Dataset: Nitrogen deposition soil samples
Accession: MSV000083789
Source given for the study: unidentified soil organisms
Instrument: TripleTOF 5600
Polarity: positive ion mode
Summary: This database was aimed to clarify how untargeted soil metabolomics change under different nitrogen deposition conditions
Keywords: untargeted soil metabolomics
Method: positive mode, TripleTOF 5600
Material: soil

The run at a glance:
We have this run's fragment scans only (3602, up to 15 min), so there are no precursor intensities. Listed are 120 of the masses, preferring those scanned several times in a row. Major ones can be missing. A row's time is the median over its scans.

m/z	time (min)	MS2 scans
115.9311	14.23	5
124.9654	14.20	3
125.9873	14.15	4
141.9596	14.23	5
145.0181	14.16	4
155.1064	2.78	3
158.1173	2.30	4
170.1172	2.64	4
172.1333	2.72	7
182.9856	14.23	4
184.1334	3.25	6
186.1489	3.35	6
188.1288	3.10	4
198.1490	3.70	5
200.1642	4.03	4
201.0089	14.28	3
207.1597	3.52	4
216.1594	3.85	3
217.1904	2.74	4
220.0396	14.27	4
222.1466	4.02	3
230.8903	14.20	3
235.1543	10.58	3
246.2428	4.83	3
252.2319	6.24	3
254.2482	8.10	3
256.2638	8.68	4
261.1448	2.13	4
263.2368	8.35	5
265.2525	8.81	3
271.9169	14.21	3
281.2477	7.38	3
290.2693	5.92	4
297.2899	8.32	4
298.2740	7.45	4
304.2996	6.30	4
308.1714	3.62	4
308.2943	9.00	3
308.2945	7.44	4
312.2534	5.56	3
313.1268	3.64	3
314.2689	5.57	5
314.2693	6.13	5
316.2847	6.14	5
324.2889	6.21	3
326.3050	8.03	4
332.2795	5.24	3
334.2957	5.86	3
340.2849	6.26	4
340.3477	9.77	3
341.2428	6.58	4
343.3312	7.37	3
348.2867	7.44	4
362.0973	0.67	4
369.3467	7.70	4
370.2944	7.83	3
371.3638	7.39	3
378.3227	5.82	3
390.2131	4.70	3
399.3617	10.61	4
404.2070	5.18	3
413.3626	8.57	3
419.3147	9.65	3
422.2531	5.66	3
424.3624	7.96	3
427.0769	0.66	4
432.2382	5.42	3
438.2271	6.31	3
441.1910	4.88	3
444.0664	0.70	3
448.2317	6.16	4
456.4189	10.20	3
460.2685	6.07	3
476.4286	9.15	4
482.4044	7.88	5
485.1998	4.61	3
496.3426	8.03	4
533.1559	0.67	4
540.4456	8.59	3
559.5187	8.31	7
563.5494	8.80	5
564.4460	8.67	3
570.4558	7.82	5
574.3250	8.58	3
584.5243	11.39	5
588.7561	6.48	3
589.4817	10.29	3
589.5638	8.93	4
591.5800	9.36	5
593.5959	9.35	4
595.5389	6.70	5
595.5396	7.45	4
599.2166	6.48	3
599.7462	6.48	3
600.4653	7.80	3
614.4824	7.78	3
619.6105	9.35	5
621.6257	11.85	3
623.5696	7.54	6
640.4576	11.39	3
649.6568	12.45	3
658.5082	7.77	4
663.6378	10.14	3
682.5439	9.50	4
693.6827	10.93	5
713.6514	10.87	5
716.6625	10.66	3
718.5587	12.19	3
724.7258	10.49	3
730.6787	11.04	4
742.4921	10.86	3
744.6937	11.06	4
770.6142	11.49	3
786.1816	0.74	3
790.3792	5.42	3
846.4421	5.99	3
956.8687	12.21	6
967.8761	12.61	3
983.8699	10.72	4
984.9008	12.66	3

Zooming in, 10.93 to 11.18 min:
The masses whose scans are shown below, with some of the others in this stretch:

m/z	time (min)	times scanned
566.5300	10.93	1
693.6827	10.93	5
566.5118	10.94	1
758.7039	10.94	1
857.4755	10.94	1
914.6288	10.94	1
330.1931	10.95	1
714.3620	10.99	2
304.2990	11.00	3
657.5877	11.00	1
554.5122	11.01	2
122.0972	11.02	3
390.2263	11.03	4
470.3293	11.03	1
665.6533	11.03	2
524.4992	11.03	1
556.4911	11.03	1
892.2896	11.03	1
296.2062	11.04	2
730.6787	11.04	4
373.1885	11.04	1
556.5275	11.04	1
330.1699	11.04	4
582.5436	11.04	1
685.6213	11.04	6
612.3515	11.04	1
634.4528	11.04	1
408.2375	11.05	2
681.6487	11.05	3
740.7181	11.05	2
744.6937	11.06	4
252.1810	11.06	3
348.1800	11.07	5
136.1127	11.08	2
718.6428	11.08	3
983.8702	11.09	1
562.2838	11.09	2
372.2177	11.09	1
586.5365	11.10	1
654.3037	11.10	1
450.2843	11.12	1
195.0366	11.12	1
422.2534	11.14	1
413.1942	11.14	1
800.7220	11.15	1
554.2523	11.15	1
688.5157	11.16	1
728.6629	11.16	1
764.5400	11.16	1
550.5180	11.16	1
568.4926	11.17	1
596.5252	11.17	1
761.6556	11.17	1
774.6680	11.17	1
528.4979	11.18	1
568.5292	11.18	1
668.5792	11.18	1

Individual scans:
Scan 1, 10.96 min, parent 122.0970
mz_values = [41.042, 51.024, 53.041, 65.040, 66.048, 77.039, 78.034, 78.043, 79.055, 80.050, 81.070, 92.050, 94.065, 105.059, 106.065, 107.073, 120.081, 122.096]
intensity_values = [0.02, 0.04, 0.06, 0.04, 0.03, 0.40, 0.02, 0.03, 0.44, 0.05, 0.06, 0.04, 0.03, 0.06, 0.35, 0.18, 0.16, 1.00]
Ion C8H12N+, likely [M+H]+ of C8H11N; structure open. Confidence 0.99. Class: Pyridines and derivatives.
Candidates for C8H11N [M+H]+, with the chance of each:
2,4,6-Trimethylpyridine, Cc1cc(C)nc(C)c1 (15%)
2,3,6-trimethylpyridine, Cc1ccc(C)c(C)n1 (6%)
2,3,5-Trimethylpyridine, Cc1cnc(C)c(C)c1 (4%)
none of these (75%)
Assigned peaks:
m/z 122.096 precursor
m/z 106.065 C7H8N+ loss of CH4
m/z 94.065 C6H8N+ loss of C2H4
m/z 92.050 C6H6N+ loss of C2H6
m/z 81.070 C6H9+ loss of C2H3N
m/z 80.050 C5H6N+ loss of C3H6
m/z 79.055 C6H7+ loss of C2H5N
m/z 78.034 C5H4N+ loss of C3H8
m/z 77.039 C6H5+ loss of C2H7N
m/z 65.040 C5H5+ loss of C3H7N
m/z 51.024 C4H3+ loss of C4H9N

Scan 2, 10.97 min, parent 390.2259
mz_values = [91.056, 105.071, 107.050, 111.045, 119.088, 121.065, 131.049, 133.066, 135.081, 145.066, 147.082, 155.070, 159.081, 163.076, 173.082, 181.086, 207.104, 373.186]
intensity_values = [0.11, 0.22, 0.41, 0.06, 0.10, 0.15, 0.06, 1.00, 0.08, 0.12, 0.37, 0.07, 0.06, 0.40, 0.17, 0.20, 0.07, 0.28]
Composition C22H32NO5+; not identified further. Confidence 0.99.
Assigned peaks:
m/z 181.086 C10H13O3+
m/z 173.082 C8H13O4+
m/z 163.076 C10H11O2+
m/z 159.081 C11H11O+
m/z 155.070 C8H11O3+
m/z 147.082 C10H11O+
m/z 145.066 C10H9O+
m/z 135.081 C9H11O+
m/z 133.066 C9H9O+
m/z 131.049 C9H7O+
m/z 121.065 C8H9O+
m/z 111.045 C6H7O2+
m/z 107.050 C7H7O+
m/z 105.071 C8H9+

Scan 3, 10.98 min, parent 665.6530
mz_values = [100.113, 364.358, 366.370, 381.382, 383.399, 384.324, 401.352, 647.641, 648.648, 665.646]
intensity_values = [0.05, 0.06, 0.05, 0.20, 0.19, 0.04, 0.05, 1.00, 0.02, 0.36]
Ion C42H85N2O3+, likely [M+H]+ of C42H84N2O3; structure open. Confidence 1.00. Class: Fatty Acyls.
Candidates for C42H84N2O3 [M+H]+, with the chance of each:
CCCCCCCCCCCCCCCCCC(=O)NCCCCCCNC(=O)CCCCCCCCCCC(O)CCCCCC (in silico) (16%)
CCCCCCCCCCCCCCCCCC(=O)NCCCCCCNC(=O)CC(O)CCCCCCCCCCCCCCC (in silico) (4%)
none of these (80%)
Assigned peaks:
m/z 647.641 C42H83N2O2+ loss of H2O
m/z 383.399 C24H51N2O+
m/z 381.382 C24H49N2O+
m/z 366.370 C24H48NO+
m/z 364.358 C24H46NO+
m/z 100.113 C6H14N+

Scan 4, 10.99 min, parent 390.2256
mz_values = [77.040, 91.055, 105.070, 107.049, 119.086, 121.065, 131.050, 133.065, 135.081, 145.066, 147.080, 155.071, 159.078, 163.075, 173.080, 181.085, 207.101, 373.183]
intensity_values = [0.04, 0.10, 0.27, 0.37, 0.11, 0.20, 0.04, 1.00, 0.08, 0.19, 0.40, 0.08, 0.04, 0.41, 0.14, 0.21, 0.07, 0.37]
Composition C22H32NO5+; not identified further. Confidence 0.99.
Assigned peaks:
m/z 207.101 C12H15O3+
m/z 181.085 C10H13O3+
m/z 173.080 C8H13O4+
m/z 163.075 C10H11O2+
m/z 155.071 C8H11O3+
m/z 147.080 C10H11O+
m/z 145.066 C10H9O+
m/z 135.081 C9H11O+
m/z 133.065 C9H9O+
m/z 131.050 C9H7O+
m/z 121.065 C8H9O+
m/z 119.086 C9H11+
m/z 107.049 C7H7O+
m/z 105.070 C8H9+
m/z 91.055 C7H7+
m/z 77.040 C6H5+

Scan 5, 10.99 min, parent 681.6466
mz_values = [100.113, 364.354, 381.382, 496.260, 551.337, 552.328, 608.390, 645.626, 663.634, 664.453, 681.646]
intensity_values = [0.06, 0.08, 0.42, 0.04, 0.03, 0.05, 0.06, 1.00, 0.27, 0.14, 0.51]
Ion C42H85N2O4+, likely [M+H]+ of C42H84N2O4; structure open. Confidence 0.97. Class: Fatty Acyls.
Assigned peaks:
m/z 681.646 precursor
m/z 663.634 C42H83N2O3+ loss of H2O
m/z 645.626 C42H81N2O2+ loss of 2 H2O
m/z 381.382 C24H49N2O+
m/z 364.354 C24H46NO+
m/z 100.113 C6H14N+

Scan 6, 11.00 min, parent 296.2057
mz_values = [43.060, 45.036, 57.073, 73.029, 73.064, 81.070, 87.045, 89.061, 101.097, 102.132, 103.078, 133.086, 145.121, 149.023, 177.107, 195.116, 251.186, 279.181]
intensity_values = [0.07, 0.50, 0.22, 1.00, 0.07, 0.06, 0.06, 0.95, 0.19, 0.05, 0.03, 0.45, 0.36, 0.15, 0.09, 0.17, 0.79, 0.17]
Ion C13H30NO6+, likely [M+NH4]+ of C13H26O6; structure open. Confidence 0.92.
Candidates for C13H26O6 [M+NH4]+, with the chance of each:
CCCCOCCOCCOCCOCCOC=O (in silico) (22%)
none of these (78%)
Assigned peaks:
m/z 279.181 C13H27O6+ loss of NH3
m/z 251.186 C12H27O5+ loss of CH3NO
m/z 145.121 C8H17O2+
m/z 133.086 C6H13O3+
m/z 101.097 C6H13O+
m/z 89.061 C4H9O2+
m/z 87.045 C4H7O2+
m/z 81.070 C6H9+
m/z 73.064 C4H9O+
m/z 73.029 C3H5O2+

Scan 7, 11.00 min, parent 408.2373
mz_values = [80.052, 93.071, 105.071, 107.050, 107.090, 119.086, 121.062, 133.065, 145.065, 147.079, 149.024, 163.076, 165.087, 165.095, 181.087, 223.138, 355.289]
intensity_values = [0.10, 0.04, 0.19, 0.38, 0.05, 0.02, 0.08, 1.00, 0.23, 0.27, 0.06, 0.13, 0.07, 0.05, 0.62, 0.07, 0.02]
Ion C22H34NO6+, likely [M+NH4]+ of C22H30O6; structure open. Confidence 0.98.
Assigned peaks:
m/z 181.087 C10H13O3+
m/z 163.076 C10H11O2+
m/z 149.024 C8H5O3+
m/z 147.079 C10H11O+
m/z 145.065 C10H9O+
m/z 133.065 C9H9O+
m/z 107.050 C7H7O+
m/z 105.071 C8H9+

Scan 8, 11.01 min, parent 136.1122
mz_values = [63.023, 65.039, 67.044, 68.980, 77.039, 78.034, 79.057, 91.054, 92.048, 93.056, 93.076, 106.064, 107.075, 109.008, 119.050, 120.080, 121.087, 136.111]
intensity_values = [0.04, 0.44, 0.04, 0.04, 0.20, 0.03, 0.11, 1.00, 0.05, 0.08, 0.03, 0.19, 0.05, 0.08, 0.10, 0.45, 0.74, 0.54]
Composition C9H14N+; not identified further. Confidence 1.00.
Assigned peaks:
m/z 136.111 precursor
m/z 120.080 C8H10N+ loss of CH4
m/z 106.064 C7H8N+ loss of C2H6
m/z 91.054 C7H7+ loss of C2H7N
m/z 77.039 C6H5+ loss of C3H9N
m/z 65.039 C5H5+ loss of C4H9N
m/z 63.023 C5H3+ loss of C4H11N

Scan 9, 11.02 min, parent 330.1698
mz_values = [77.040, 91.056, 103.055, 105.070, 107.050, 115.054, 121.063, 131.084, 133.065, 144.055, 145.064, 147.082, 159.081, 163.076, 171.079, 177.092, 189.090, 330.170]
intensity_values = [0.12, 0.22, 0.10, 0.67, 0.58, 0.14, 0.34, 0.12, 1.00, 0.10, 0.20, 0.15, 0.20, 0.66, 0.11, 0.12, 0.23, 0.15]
C19H20O4, [M+NH4]+: 2,2`-{Methylenebis[(4,1-phenylene)oxymethylene]}bis(oxirane) or an isomer (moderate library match). c1cc(OCC2CO2)ccc1Cc1ccc(OCC2CO2)cc1.
Assigned peaks:
m/z 330.170 precursor
m/z 189.090 C12H13O2+
m/z 171.079 C12H11O+
m/z 163.076 C10H11O2+
m/z 159.081 C11H11O+
m/z 147.082 C10H11O+
m/z 145.064 C10H9O+
m/z 133.065 C9H9O+
m/z 115.054 C9H7+
m/z 107.050 C7H7O+
m/z 103.055 C8H7+
m/z 91.056 C7H7+

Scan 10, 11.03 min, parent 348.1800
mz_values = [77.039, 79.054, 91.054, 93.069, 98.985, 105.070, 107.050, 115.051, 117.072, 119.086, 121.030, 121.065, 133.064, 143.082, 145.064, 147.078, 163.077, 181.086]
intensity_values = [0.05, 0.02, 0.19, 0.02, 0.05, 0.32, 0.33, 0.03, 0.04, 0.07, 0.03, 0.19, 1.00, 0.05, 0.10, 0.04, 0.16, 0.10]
Composition C19H26NO5+; not identified further. Confidence 1.00.
Assigned peaks:
m/z 181.086 C10H13O3+
m/z 163.077 C10H11O2+
m/z 145.064 C10H9O+
m/z 133.064 C9H9O+
m/z 121.065 C8H9O+
m/z 119.086 C9H11+
m/z 107.050 C7H7O+
m/z 105.070 C8H9+
m/z 91.054 C7H7+
m/z 77.039 C6H5+

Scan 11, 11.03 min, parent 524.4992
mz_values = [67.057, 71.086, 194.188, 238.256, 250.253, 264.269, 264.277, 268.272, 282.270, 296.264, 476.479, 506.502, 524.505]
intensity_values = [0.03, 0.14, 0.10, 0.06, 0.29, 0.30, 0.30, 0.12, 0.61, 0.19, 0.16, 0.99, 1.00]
Tentative composition C33H66NO3+. A better scan would help confirm this.

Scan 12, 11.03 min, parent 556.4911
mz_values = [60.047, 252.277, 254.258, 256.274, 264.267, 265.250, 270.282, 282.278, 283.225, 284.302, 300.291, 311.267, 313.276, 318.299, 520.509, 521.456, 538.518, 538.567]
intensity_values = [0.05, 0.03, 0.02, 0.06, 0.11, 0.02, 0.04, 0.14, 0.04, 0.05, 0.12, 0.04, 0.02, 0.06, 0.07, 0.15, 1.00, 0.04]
Tentative composition C33H66NO5+.

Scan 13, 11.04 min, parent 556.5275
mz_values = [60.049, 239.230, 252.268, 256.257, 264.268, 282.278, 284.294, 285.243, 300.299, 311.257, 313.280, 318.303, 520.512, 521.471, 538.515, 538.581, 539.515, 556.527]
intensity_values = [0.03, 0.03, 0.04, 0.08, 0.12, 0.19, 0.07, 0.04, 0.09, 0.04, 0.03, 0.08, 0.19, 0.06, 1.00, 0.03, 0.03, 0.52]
Composition C34H70NO4+; not identified further. Confidence 1.00. Class: Sphingolipids.
Assigned peaks:
m/z 556.527 precursor
m/z 538.515 C34H68NO3+ loss of H2O
m/z 520.512 C34H66NO2+ loss of 2 H2O
m/z 318.303 C18H40NO3+
m/z 284.294 C18H38NO+
m/z 282.278 C18H36NO+
m/z 264.268 C18H34N+
m/z 252.268 C17H34N+

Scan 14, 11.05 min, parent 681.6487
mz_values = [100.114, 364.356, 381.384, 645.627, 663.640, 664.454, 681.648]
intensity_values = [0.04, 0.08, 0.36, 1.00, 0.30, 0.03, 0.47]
Ion C42H85N2O4+, likely [M+H]+ of C42H84N2O4; structure open. Confidence 0.98. Class: Fatty Acyls.
Assigned peaks:
m/z 681.648 precursor
m/z 663.640 C42H83N2O3+ loss of H2O
m/z 645.627 C42H81N2O2+ loss of 2 H2O
m/z 381.384 C24H49N2O+
m/z 364.356 C24H46NO+
m/z 100.114 C6H14N+

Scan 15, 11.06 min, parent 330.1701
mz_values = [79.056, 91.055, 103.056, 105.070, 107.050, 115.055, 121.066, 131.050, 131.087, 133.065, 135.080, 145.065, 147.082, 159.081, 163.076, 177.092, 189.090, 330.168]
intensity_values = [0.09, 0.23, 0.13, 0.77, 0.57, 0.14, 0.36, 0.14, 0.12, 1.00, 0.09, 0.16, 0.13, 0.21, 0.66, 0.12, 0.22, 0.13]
Tentative: 2,2`-{Methylenebis[(4,1-phenylene)oxymethylene]}bis(oxirane) (C19H20O4, [M+NH4]+), c1cc(Cc2ccc(OCC3CO3)cc2)ccc1OCC1CO1, or a close isomer.
Assigned peaks:
m/z 330.168 precursor
m/z 189.090 C12H13O2+
m/z 163.076 C10H11O2+
m/z 159.081 C11H11O+
m/z 147.082 C10H11O+
m/z 145.065 C10H9O+
m/z 133.065 C9H9O+
m/z 121.066 C8H9O+
m/z 115.055 C9H7+
m/z 107.050 C7H7O+
m/z 91.055 C7H7+
m/z 79.056 C6H7+

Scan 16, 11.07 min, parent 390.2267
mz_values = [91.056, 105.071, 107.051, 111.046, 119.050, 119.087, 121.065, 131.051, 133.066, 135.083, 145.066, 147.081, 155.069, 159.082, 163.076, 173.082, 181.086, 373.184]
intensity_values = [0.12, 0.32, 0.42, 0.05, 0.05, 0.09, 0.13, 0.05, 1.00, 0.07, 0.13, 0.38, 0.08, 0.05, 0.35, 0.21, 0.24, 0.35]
Composition C22H32NO5+; not identified further. Confidence 0.99.
Assigned peaks:
m/z 181.086 C10H13O3+
m/z 173.082 C8H13O4+
m/z 163.076 C10H11O2+
m/z 159.082 C11H11O+
m/z 155.069 C8H11O3+
m/z 147.081 C10H11O+
m/z 145.066 C10H9O+
m/z 133.066 C9H9O+
m/z 121.065 C8H9O+
m/z 119.087 C9H11+
m/z 119.050 C8H7O+
m/z 107.051 C7H7O+
m/z 105.071 C8H9+
m/z 91.056 C7H7+

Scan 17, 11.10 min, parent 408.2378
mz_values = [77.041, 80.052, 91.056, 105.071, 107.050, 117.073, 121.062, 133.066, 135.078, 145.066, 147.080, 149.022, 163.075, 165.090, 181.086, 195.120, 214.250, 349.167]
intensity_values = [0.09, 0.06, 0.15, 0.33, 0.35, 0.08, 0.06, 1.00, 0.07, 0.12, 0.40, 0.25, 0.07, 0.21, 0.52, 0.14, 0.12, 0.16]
Ion C22H34NO6+, likely [M+NH4]+ of C22H30O6; structure open. Confidence 0.98.
Assigned peaks:
m/z 349.167 C19H25O6+ loss of C3H9N
m/z 181.086 C10H13O3+
m/z 165.090 C10H13O2+
m/z 163.075 C10H11O2+
m/z 147.080 C10H11O+
m/z 145.066 C10H9O+
m/z 133.066 C9H9O+
m/z 107.050 C7H7O+
m/z 105.071 C8H9+

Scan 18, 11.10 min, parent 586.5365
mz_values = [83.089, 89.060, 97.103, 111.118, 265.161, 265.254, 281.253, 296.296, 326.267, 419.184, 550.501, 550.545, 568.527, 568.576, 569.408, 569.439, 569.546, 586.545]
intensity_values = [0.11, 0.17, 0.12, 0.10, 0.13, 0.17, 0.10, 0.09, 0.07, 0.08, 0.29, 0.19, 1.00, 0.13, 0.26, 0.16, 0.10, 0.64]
Neutral losses: H2O to 568.527. Ranked ion formulas (unconfirmed): C35H72NO5+ 0.82. The first would be C35H71NO5 as [M+H]+. Under C35H72NO5+: assigned product ions: 568.527 C35H70NO4+, 296.296 C19H38NO+, 265.254 C18H33O+, 111.118 C8H15+. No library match.

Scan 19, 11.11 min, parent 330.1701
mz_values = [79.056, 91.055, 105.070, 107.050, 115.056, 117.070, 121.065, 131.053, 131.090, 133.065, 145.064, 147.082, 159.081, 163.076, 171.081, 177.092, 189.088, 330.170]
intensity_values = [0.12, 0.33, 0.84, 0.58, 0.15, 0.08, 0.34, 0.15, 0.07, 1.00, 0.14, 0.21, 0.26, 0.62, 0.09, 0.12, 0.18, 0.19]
Tentative: 2,2`-{Methylenebis[(4,1-phenylene)oxymethylene]}bis(oxirane) (C19H20O4, [M+NH4]+), c1cc(OCC2CO2)ccc1Cc1ccc(OCC2CO2)cc1, or a close isomer.
Assigned peaks:
m/z 330.170 precursor
m/z 171.081 C12H11O+
m/z 163.076 C10H11O2+
m/z 159.081 C11H11O+
m/z 147.082 C10H11O+
m/z 145.064 C10H9O+
m/z 133.065 C9H9O+
m/z 121.065 C8H9O+
m/z 117.070 C9H9+
m/z 115.056 C9H7+
m/z 107.050 C7H7O+
m/z 91.055 C7H7+
m/z 79.056 C6H7+

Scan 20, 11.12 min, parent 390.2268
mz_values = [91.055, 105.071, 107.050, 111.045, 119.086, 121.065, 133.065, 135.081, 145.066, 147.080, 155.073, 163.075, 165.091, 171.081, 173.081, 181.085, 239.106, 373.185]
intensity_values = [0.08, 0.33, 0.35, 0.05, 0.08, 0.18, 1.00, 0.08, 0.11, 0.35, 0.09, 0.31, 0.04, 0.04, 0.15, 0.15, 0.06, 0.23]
Composition C22H32NO5+; not identified further. Confidence 0.99.
Assigned peaks:
m/z 181.085 C10H13O3+
m/z 173.081 C8H13O4+
m/z 165.091 C10H13O2+
m/z 163.075 C10H11O2+
m/z 147.080 C10H11O+
m/z 145.066 C10H9O+
m/z 135.081 C9H11O+
m/z 133.065 C9H9O+
m/z 121.065 C8H9O+
m/z 119.086 C9H11+
m/z 111.045 C6H7O2+
m/z 107.050 C7H7O+
m/z 105.071 C8H9+
m/z 91.055 C7H7+

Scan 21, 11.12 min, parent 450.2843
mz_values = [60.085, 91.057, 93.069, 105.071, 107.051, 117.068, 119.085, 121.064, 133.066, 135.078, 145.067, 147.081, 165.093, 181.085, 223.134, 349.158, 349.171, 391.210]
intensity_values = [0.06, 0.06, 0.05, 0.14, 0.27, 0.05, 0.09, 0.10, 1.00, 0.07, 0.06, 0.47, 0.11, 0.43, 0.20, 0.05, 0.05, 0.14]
Ion C25H40NO6+, likely [M+NH4]+ of C25H36O6; structure open. Confidence 0.98. Class: Benzene and substituted derivatives.
Assigned peaks:
m/z 391.210 C22H31O6+ loss of C3H9N
m/z 223.134 C13H19O3+
m/z 181.085 C10H13O3+
m/z 147.081 C10H11O+
m/z 133.066 C9H9O+
m/z 121.064 C8H9O+
m/z 119.085 C9H11+
m/z 107.051 C7H7O+
m/z 105.071 C8H9+
m/z 93.069 C7H9+

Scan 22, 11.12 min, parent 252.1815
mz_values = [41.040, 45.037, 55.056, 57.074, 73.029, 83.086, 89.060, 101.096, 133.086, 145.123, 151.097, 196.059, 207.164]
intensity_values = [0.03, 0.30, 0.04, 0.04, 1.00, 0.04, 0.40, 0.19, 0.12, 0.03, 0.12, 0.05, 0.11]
Tentatively 2-[2-(2-butoxyethoxy)ethoxy]ethyl formate, CCCCOCCOCCOCCOC=O (C11H22O5, [M+NH4]+). Confidence 0.52. Class: Carboxylic acids and derivatives.
Candidates for C11H22O5 [M+NH4]+, with the chance of each:
2-[2-(2-butoxyethoxy)ethoxy]ethyl formate, CCCCOCCOCCOCCOC=O (52%)
none of these (48%)
Assigned peaks:
m/z 151.097 C6H15O4+
m/z 133.086 C6H13O3+
m/z 101.096 C6H13O+
m/z 89.060 C4H9O2+
m/z 83.086 C6H11+
m/z 73.029 C3H5O2+

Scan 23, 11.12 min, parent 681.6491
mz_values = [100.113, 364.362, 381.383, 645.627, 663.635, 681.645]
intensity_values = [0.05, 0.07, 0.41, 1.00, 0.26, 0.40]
Composition C42H85N2O4+; not identified further. Confidence 0.98. Class: Fatty Acyls.
Assigned peaks:
m/z 681.645 precursor
m/z 663.635 C42H83N2O3+ loss of H2O
m/z 645.627 C42H81N2O2+ loss of 2 H2O
m/z 381.383 C24H49N2O+
m/z 100.113 C6H14N+

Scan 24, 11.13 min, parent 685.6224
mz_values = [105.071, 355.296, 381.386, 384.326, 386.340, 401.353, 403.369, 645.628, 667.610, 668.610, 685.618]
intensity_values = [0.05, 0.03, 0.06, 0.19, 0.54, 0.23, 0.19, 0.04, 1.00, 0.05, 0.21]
Ion C44H81N2O3+, likely [M+H]+ of C44H80N2O3; structure open. Confidence 0.88. Class: Fatty Acyls.
Candidates for C44H80N2O3 [M+H]+, with the chance of each:
CCCCCCCCCCCCCCCCCC(=O)NCc1cccc(CNC(=O)CCCCCCCCCCC(O)CCCCCC)c1 (23%)
CCCCCCCCCCCCCCCCCC(=O)NCc1cccc(CNC(=O)CCCCCCCCCCCCCCCCCO)c1 (in silico) (3%)
none of these (74%)
Assigned peaks:
m/z 685.618 precursor
m/z 667.610 C44H79N2O2+ loss of H2O
m/z 403.369 C26H47N2O+
m/z 401.353 C26H45N2O+
m/z 386.340 C26H44NO+
m/z 384.326 C26H42NO+
m/z 381.386 C24H49N2O+
m/z 105.071 C8H9+

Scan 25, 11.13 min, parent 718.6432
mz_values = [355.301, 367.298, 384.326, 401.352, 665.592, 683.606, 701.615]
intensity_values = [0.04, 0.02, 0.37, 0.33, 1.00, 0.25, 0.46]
Ion C44H84N3O4+, likely [M+NH4]+ of C44H80N2O4; structure open. Confidence 0.72.
Assigned peaks:
m/z 701.615 C44H81N2O4+ loss of NH3
m/z 683.606 C44H79N2O3+ loss of H2O + NH3
m/z 665.592 C44H77N2O2+ loss of 2 H2O + NH3
m/z 401.352 C26H45N2O+
m/z 355.301 C25H39O+

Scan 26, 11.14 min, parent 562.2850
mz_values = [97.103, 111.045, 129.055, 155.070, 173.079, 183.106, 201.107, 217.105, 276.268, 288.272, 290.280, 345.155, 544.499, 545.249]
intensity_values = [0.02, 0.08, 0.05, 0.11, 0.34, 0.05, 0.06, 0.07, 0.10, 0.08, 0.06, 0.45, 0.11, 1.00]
Tentative composition C26H44NO12+.

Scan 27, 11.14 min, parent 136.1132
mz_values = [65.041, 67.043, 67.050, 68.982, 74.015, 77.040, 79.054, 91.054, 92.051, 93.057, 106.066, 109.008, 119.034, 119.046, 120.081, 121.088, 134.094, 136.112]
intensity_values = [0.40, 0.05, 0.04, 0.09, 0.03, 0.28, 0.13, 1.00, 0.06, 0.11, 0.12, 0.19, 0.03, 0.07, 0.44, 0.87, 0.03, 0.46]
Composition C9H14N+; not identified further. Confidence 1.00.
Assigned peaks:
m/z 136.112 precursor
m/z 120.081 C8H10N+ loss of CH4
m/z 106.066 C7H8N+ loss of C2H6
m/z 92.051 C6H6N+ loss of C3H8
m/z 91.054 C7H7+ loss of C2H7N
m/z 79.054 C6H7+ loss of C3H7N

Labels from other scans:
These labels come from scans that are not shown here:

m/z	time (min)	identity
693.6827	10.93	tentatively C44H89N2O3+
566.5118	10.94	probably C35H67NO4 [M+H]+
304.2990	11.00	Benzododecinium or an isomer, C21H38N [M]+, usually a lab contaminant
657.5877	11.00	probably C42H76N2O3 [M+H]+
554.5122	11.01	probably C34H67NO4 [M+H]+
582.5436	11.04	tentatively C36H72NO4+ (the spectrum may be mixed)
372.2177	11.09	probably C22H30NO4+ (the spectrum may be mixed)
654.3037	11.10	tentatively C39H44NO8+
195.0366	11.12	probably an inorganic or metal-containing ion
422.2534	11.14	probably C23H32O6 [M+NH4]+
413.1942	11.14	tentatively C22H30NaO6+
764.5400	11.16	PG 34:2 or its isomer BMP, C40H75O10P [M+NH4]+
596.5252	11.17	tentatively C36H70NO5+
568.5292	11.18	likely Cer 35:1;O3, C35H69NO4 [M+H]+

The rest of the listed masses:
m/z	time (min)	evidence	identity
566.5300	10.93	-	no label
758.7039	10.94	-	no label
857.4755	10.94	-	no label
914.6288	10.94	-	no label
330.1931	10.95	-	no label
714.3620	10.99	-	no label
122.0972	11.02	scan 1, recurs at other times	probably C8H11N [M+H]+ (perhaps background, or a peak's tail)
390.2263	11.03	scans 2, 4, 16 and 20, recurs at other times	C22H32NO5+ (perhaps background, or a peak's tail)
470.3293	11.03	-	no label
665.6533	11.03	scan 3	probably C42H84N2O3 [M+H]+
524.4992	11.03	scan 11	tentatively C33H66NO3+
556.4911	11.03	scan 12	tentatively C33H66NO5+
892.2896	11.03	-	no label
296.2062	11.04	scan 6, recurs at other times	probably C13H26O6 [M+NH4]+ (perhaps background, or a peak's tail)
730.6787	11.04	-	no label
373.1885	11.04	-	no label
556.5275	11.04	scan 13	C34H70NO4+
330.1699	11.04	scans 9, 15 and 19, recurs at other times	tentatively 2,2`-{Methylenebis[(4,1-phenylene)oxymethylene]}bis(oxirane) or an isomer, C19H20O4 [M+NH4]+, usually a lab contaminant (perhaps background, or a peak's tail)
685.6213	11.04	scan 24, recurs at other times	probably C44H80N2O3 [M+H]+ (perhaps background, or a peak's tail)
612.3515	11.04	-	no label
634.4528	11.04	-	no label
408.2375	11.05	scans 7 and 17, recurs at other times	probably C22H30O6 [M+NH4]+ (perhaps background, or a peak's tail)
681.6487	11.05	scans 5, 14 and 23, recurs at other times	probably C42H84N2O4 [M+H]+ (perhaps background, or a peak's tail)
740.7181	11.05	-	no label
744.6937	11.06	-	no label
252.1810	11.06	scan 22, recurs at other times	tentatively 2-[2-(2-butoxyethoxy)ethoxy]ethyl formate, C11H22O5 [M+NH4]+, usually a lab contaminant (perhaps background, or a peak's tail)
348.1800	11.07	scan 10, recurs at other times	C19H26NO5+ (perhaps background, or a peak's tail)
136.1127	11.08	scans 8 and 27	C9H14N+
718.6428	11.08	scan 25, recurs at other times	probably C44H80N2O4 [M+NH4]+ (perhaps background, or a peak's tail)
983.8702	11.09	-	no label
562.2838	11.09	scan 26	tentatively C26H44NO12+
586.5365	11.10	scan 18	no label
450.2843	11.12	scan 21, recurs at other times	probably C25H36O6 [M+NH4]+ (perhaps background, or a peak's tail)
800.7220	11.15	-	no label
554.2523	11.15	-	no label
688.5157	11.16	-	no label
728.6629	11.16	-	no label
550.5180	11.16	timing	probably [M+H-H2O]+ of the molecule that gives 568.5292 (likely Cer 35:1;O3)
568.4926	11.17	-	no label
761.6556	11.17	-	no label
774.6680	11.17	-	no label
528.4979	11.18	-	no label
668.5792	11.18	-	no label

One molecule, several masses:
- At 11.18 min, 2 masses probably come from one molecule, likely Cer 35:1;O3 (C35H69NO4): 568.5292 [M+H]+ and 550.5180 [M+H-H2O]+.